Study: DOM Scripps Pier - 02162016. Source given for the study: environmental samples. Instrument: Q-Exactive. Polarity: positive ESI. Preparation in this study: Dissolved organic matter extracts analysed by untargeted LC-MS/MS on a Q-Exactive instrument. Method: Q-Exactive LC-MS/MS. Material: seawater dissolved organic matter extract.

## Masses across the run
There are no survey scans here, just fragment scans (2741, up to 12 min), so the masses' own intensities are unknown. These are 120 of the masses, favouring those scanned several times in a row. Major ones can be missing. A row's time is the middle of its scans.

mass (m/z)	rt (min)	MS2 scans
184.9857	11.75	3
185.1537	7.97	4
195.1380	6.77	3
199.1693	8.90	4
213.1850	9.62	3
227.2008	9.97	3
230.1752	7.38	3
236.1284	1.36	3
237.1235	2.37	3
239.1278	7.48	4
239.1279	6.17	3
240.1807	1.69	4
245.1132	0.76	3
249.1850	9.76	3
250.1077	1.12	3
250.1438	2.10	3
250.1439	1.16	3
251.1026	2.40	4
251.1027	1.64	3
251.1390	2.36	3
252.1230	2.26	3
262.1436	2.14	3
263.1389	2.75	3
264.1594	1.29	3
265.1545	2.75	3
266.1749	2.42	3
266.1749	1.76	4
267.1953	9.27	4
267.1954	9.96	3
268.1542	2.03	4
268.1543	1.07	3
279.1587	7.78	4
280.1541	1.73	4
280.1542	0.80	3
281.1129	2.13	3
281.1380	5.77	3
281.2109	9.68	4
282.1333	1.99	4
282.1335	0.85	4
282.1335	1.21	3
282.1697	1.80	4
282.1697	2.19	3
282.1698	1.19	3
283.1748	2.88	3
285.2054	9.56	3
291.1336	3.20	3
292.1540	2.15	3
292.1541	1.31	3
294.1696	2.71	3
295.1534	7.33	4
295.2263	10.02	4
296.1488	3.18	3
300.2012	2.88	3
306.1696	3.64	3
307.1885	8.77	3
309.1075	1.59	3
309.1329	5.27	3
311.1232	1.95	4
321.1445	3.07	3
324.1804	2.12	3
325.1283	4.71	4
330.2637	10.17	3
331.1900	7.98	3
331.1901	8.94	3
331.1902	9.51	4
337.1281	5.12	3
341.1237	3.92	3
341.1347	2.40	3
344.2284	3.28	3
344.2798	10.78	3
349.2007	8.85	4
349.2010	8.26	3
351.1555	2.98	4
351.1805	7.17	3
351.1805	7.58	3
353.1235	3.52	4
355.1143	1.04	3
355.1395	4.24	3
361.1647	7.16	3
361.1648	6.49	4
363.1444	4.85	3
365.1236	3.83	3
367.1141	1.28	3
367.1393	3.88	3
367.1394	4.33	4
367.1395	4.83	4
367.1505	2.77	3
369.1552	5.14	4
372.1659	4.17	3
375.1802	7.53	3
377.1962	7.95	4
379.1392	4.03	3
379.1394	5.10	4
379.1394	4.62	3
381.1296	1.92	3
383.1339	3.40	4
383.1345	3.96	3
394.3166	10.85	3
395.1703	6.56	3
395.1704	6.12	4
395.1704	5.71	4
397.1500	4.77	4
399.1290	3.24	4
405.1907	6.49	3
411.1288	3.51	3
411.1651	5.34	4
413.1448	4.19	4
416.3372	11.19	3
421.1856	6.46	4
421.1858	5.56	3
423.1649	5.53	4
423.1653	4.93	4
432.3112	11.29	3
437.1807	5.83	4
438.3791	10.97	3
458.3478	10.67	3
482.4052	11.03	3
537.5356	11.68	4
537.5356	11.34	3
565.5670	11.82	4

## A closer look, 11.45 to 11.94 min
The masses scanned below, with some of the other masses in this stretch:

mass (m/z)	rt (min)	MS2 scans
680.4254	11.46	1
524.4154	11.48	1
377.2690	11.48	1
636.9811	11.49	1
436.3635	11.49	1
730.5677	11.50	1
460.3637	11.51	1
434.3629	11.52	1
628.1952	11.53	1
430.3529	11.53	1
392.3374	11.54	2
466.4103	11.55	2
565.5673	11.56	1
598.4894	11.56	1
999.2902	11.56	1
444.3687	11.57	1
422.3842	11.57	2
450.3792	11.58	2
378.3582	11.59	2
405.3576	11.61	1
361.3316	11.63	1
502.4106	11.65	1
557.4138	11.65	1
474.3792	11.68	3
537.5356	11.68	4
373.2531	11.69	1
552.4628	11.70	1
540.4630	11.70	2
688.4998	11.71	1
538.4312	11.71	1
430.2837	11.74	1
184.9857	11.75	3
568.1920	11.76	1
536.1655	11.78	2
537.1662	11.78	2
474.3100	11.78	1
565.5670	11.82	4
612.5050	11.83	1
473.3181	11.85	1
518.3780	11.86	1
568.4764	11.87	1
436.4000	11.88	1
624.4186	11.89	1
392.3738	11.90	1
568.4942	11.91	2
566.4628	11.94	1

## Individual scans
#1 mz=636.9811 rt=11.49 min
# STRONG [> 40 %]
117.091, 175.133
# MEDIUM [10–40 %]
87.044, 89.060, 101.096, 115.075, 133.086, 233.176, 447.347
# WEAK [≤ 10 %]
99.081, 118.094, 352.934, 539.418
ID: Low-mass fragments fit 133.086 C6H13O3+, 117.091 C6H13O2+, 115.075 C6H11O2+, 101.096 C6H13O+, 99.081 C6H11O+, 89.060 C4H9O2+, 87.044 C4H7O2+. Possible markers: 133.086 (polyethylene glycol unit), 89.060 (polyethylene glycol unit).

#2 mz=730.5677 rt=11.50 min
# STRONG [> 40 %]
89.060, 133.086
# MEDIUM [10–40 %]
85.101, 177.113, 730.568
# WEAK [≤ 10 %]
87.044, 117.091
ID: Tentatively CCCCCCCCCCCCCCCOCCOCCOCCOCCOCCOCCOCCOCCOCCOCCOCCO or a related isomer (C37H76O12, [M+NH4]+). Class: Organooxygen compounds.
Peak assignments: 730.568 C37H80NO12+ (precursor); 177.113 C8H17O4+; 133.086 C6H13O3+; 117.091 C6H13O2+; 89.060 C4H9O2+; 87.044 C4H7O2+; 85.101 C6H13+
Chance of each structure for C37H76O12 [M+NH4]+: 41% CCCCCCCCCCCCCCCOCCOCCOCCOCCOCCOCCOCCOCCOCCOCCOCCO; 59% not listed

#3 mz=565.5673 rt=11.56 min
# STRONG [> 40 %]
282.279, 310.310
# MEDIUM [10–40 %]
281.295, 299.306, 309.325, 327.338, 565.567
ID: [M+H]+ of C36H72N2O2; probably N-[2-(hexadecanoylamino)ethyl]octadecanamide, CCCCCCCCCCCCCCCCCC(=O)NCCNC(=O)CCCCCCCCCCCCCCC or a near isomer. Class: Fatty Acyls.
Peak assignments: 565.567 C36H73N2O2+ (precursor); 327.338 C20H43N2O+; 310.310 C20H40NO+; 299.306 C18H39N2O+; 282.279 C18H36NO+; 281.295 C18H37N2+

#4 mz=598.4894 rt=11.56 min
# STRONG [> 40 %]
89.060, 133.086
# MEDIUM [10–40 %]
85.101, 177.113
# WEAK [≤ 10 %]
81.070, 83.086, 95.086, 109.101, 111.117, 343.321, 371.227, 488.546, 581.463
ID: Tentatively CCCCCCCCCCCCCCCOCCOCCOCCOCCOCCOCCOCCOCCO or a related isomer (C31H64O9, [M+NH4]+). Class: Organooxygen compounds.
Peak assignments: 581.463 C31H65O9+ (NH3 lost); 371.227 C16H35O9+; 111.117 C8H15+; 109.101 C8H13+; 95.086 C7H11+; 85.101 C6H13+; 83.086 C6H11+; 81.070 C6H9+

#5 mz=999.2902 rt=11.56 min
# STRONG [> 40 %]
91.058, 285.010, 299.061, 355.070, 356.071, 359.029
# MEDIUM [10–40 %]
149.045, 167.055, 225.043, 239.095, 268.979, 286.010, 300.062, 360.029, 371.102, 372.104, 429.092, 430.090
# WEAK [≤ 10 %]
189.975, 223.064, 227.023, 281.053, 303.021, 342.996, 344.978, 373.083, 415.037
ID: Reads as siloxane background ion.

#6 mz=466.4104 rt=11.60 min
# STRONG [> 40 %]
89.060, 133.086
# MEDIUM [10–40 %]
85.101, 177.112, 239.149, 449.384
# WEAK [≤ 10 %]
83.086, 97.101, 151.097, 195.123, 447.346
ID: Tentatively CCCCCCCCCCCCCCCOCCOCCOCCOCCOCCO or a related isomer (C25H52O6, [M+NH4]+). Class: Organooxygen compounds.
Peak assignments: 449.384 C25H53O6+ (NH3 lost); 239.149 C10H23O6+; 195.123 C8H19O5+; 151.097 C6H15O4+; 97.101 C7H13+; 85.101 C6H13+; 83.086 C6H11+

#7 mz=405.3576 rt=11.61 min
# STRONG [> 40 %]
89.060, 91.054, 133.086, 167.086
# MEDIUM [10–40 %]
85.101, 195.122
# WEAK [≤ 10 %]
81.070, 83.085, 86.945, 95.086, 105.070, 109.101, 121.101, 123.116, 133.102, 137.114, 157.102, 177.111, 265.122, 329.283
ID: Best ion formula, uncertain: C23H49O5+. Class: Organooxygen compounds.
Peak assignments: 195.122 C8H19O5+; 133.102 C10H13+; 123.116 C9H15+; 121.101 C9H13+; 109.101 C8H13+; 105.070 C8H9+; 95.086 C7H11+; 91.054 C7H7+; 85.101 C6H13+; 83.085 C6H11+; 81.070 C6H9+
Chance of each structure for C23H48O5 [M+H]+: 35% 2-[2-[2-(2-pentadecoxyethoxy)ethoxy]ethoxy]ethanol, CCCCCCCCCCCCCCCOCCOCCOCCOCCO; 4% CC(C)CCCC(C)CCCC(C)CCOCCOCCOCCOCCO; 61% not listed

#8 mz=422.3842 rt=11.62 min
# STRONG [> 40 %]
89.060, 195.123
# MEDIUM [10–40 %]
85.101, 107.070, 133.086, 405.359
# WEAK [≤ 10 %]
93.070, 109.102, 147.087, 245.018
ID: Tentatively 2-[2-[2-(2-pentadecoxyethoxy)ethoxy]ethoxy]ethanol, CCCCCCCCCCCCCCCOCCOCCOCCOCCO or a related isomer (C23H48O5, [M+NH4]+). Class: Organooxygen compounds.
Peak assignments: 405.359 C23H49O5+ (NH3 lost); 195.123 C8H19O5+; 109.102 C8H13+; 107.070 C4H11O3+; 93.070 C7H9+; 85.101 C6H13+

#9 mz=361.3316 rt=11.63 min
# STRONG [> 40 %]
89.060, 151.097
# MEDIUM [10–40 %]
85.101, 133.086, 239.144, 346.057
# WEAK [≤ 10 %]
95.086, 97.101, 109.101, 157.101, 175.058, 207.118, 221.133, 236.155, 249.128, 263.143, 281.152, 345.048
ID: [M+H]+ of C21H44O4; probably 2-[2-(2-pentadecoxyethoxy)ethoxy]ethanol, CCCCCCCCCCCCCCCOCCOCCOCCO or a near isomer. Class: Organooxygen compounds.
Peak assignments: 151.097 C6H15O4+; 109.101 C8H13+; 97.101 C7H13+; 95.086 C7H11+; 85.101 C6H13+

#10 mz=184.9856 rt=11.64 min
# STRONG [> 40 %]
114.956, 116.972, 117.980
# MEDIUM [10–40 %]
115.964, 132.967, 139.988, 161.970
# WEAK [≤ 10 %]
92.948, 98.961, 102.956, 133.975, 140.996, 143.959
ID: Reads as inorganic or metal-containing ion.

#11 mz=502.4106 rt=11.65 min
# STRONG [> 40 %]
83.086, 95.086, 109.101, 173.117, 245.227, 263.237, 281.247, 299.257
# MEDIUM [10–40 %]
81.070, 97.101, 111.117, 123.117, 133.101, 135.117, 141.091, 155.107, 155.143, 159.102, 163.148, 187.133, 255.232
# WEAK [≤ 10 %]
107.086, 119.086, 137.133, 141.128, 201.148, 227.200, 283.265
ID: C28H56NO6+; most likely C28H52O6 as [M+NH4]+. No structure assigned.
Peak assignments: 263.237 C18H31O+; 255.232 C16H31O2+; 245.227 C18H29+; 227.200 C14H27O2+; 201.148 C11H21O3+; 187.133 C10H19O3+; 173.117 C9H17O3+; 163.148 C12H19+; 159.102 C8H15O3+; 155.143 C10H19O+; 155.107 C9H15O2+; 141.128 C9H17O+; 141.091 C8H13O2+; 137.133 C10H17+; 135.117 C10H15+; 133.101 C10H13+; 123.117 C9H15+; 119.086 C9H11+; 111.117 C8H15+; 109.101 C8H13+; 107.086 C8H11+; 97.101 C7H13+; 95.086 C7H11+; 83.086 C6H11+; 81.070 C6H9+

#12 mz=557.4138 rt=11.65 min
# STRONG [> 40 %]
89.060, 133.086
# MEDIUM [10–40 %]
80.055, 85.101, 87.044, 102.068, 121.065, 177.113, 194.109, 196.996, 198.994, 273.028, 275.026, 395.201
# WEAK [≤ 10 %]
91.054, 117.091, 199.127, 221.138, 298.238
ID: Low-mass fragments fit 133.086 C6H13O3+, 121.065 C8H9O+, 117.091 C6H13O2+, 89.060 C4H9O2+, 87.044 C4H7O2+, 85.101 C6H13+. Possible markers: 133.086 (polyethylene glycol unit), 89.060 (polyethylene glycol unit).

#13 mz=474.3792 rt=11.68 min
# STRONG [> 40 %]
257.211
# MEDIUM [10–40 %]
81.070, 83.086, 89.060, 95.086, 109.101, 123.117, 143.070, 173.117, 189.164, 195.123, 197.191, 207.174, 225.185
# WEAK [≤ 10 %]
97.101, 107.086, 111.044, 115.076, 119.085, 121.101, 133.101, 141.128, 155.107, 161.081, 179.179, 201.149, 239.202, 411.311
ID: Composition C26H52NO6+; not identified further.
Peak assignments: 411.311 C24H43O5+; 257.211 C15H29O3+; 239.202 C15H27O2+; 225.185 C14H25O2+; 207.174 C14H23O+; 201.149 C11H21O3+; 197.191 C13H25O+; 195.123 C8H19O5+; 189.164 C14H21+; 179.179 C13H23+; 173.117 C9H17O3+; 161.081 C7H13O4+; 155.107 C9H15O2+; 143.070 C7H11O3+; 141.128 C9H17O+; 133.101 C10H13+; 123.117 C9H15+; 121.101 C9H13+; 119.085 C9H11+; 115.076 C6H11O2+; 111.044 C6H7O2+; 109.101 C8H13+; 107.086 C8H11+; 97.101 C7H13+; 95.086 C7H11+; 83.086 C6H11+; 81.070 C6H9+

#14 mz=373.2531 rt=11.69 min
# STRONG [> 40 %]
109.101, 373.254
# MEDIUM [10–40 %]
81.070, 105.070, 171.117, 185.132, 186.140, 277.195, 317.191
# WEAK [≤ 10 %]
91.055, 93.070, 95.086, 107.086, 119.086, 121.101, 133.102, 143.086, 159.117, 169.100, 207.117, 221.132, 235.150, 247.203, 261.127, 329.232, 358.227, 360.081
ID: Mass differences fit C4H8 to 317.191. Ranked ion formulas (unconfirmed): C27H33O+, score 0.88. If C27H33O+: peaks explained: 317.191 C23H25O+, 277.195 C21H25+, 261.127 C19H17O+, 221.132 C17H17+, 207.117 C16H15+, 185.132 C14H17+, 171.117 C13H15+, 159.117 C12H15+, 143.086 C11H11+, 133.102 C10H13+, 121.101 C9H13+, 119.086 C9H11+, 109.101 C8H13+, 107.086 C8H11+, 105.070 C8H9+, 95.086 C7H11+, 93.070 C7H9+, 91.055 C7H7+, 81.070 C6H9+.

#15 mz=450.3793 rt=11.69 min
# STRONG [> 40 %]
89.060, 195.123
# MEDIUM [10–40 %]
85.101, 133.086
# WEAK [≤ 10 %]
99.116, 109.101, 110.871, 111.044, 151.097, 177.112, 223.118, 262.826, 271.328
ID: C24H52NO6+; most likely C24H48O6 as [M+NH4]+. No structure assigned.
Peak assignments: 223.118 C9H19O6+; 195.123 C8H19O5+; 151.097 C6H15O4+; 111.044 C6H7O2+; 109.101 C8H13+; 99.116 C7H15+; 85.101 C6H13+

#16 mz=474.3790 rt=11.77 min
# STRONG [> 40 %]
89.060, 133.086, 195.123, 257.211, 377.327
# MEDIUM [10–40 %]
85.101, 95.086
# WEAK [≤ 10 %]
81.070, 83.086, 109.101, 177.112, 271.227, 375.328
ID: Composition C26H52NO6+; not identified further.
Peak assignments: 377.327 C21H45O5+ (C5H7NO lost); 375.328 C25H43O2+; 271.227 C16H31O3+; 257.211 C15H29O3+; 195.123 C8H19O5+; 109.101 C8H13+; 95.086 C7H11+; 85.101 C6H13+; 83.086 C6H11+; 81.070 C6H9+

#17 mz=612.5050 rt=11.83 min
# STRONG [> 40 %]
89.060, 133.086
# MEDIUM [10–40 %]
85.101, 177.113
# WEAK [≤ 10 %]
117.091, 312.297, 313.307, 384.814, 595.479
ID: Tentatively CCCCCCCCCCCCCCCCOCCOCCOCCOCCOCCOCCOCCOCCO or a related isomer (C32H66O9, [M+NH4]+). Class: Organooxygen compounds.
Peak assignments: 595.479 C32H67O9+ (NH3 lost); 117.091 C6H13O2+; 85.101 C6H13+

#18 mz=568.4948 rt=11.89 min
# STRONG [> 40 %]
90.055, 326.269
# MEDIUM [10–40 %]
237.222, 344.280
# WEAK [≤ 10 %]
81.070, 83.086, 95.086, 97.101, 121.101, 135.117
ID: Composition C34H66NO5+; not identified further. Class: Carboxylic acids and derivatives.
Peak assignments: 344.280 C19H38NO4+; 326.269 C19H36NO3+; 237.222 C16H29O+; 135.117 C10H15+; 121.101 C9H13+; 97.101 C7H13+; 95.086 C7H11+; 90.055 C3H8NO2+; 83.086 C6H11+; 81.070 C6H9+

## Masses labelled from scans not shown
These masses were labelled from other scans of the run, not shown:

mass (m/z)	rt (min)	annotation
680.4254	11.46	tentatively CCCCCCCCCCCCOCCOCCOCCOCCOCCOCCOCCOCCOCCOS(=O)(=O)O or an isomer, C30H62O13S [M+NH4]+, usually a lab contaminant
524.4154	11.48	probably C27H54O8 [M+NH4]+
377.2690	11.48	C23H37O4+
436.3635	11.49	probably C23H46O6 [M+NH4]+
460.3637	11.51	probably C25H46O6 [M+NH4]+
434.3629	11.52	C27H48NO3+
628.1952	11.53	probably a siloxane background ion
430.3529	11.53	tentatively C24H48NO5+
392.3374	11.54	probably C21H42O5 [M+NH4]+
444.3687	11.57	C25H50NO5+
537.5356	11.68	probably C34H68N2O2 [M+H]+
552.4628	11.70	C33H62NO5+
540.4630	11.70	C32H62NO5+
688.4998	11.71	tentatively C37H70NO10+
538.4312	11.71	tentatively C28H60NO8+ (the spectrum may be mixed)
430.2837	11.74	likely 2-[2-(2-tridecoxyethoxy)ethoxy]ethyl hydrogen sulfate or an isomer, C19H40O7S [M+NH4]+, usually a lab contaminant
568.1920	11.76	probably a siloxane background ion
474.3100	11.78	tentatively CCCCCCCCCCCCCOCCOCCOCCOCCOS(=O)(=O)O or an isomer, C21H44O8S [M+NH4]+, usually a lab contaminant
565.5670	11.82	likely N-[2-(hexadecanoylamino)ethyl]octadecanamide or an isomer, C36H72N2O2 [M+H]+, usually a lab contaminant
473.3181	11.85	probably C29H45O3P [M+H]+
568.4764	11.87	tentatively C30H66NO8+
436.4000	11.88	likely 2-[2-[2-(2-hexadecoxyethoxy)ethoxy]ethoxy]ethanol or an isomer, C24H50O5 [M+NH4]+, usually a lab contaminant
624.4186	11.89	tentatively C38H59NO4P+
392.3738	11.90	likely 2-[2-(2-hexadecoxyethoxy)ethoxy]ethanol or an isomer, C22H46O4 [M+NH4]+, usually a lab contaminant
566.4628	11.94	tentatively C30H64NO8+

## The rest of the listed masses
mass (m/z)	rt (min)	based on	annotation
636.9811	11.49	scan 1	no label
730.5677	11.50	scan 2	tentatively CCCCCCCCCCCCCCCOCCOCCOCCOCCOCCOCCOCCOCCOCCOCCOCCO or an isomer, C37H76O12 [M+NH4]+, usually a lab contaminant
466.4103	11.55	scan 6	tentatively CCCCCCCCCCCCCCCOCCOCCOCCOCCOCCO or an isomer, C25H52O6 [M+NH4]+, usually a lab contaminant
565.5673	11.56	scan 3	likely N-[2-(hexadecanoylamino)ethyl]octadecanamide or an isomer, C36H72N2O2 [M+H]+, usually a lab contaminant
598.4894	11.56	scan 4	tentatively CCCCCCCCCCCCCCCOCCOCCOCCOCCOCCOCCOCCOCCO or an isomer, C31H64O9 [M+NH4]+, usually a lab contaminant
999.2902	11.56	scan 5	probably a siloxane background ion
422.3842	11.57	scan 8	tentatively 2-[2-[2-(2-pentadecoxyethoxy)ethoxy]ethoxy]ethanol or an isomer, C23H48O5 [M+NH4]+, usually a lab contaminant
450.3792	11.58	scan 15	probably C24H48O6 [M+NH4]+
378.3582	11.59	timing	probably [M+NH4]+ of the molecule that gives 361.3316 (likely 2-[2-(2-pentadecoxyethoxy)ethoxy]ethanol or an isomer), usually a lab contaminant
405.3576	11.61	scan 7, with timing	probably [M+H]+ of the molecule that gives 422.3842 (C23H48O5), usually a lab contaminant
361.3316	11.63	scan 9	likely 2-[2-(2-pentadecoxyethoxy)ethoxy]ethanol or an isomer, C21H44O4 [M+H]+, usually a lab contaminant
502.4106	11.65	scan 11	probably C28H52O6 [M+NH4]+
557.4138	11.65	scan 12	no label
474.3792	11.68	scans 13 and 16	C26H52NO6+
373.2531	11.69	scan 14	no label
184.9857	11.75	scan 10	probably an inorganic or metal-containing ion
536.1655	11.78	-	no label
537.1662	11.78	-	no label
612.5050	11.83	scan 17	tentatively CCCCCCCCCCCCCCCCOCCOCCOCCOCCOCCOCCOCCOCCO or an isomer, C32H66O9 [M+NH4]+, usually a lab contaminant
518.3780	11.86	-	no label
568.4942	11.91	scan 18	C34H66NO5+

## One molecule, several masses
- At 11.57 min, 2 masses probably come from one molecule, tentatively 2-[2-[2-(2-pentadecoxyethoxy)ethoxy]ethoxy]ethanol or an isomer (C23H48O5), usually a lab contaminant: 422.3842 [M+NH4]+ and 405.3576 [M+H]+.
- At 11.63 min, 2 masses probably come from one molecule, likely 2-[2-(2-pentadecoxyethoxy)ethoxy]ethanol or an isomer (C21H44O4), usually a lab contaminant: 361.3316 [M+H]+ and 378.3582 [M+NH4]+.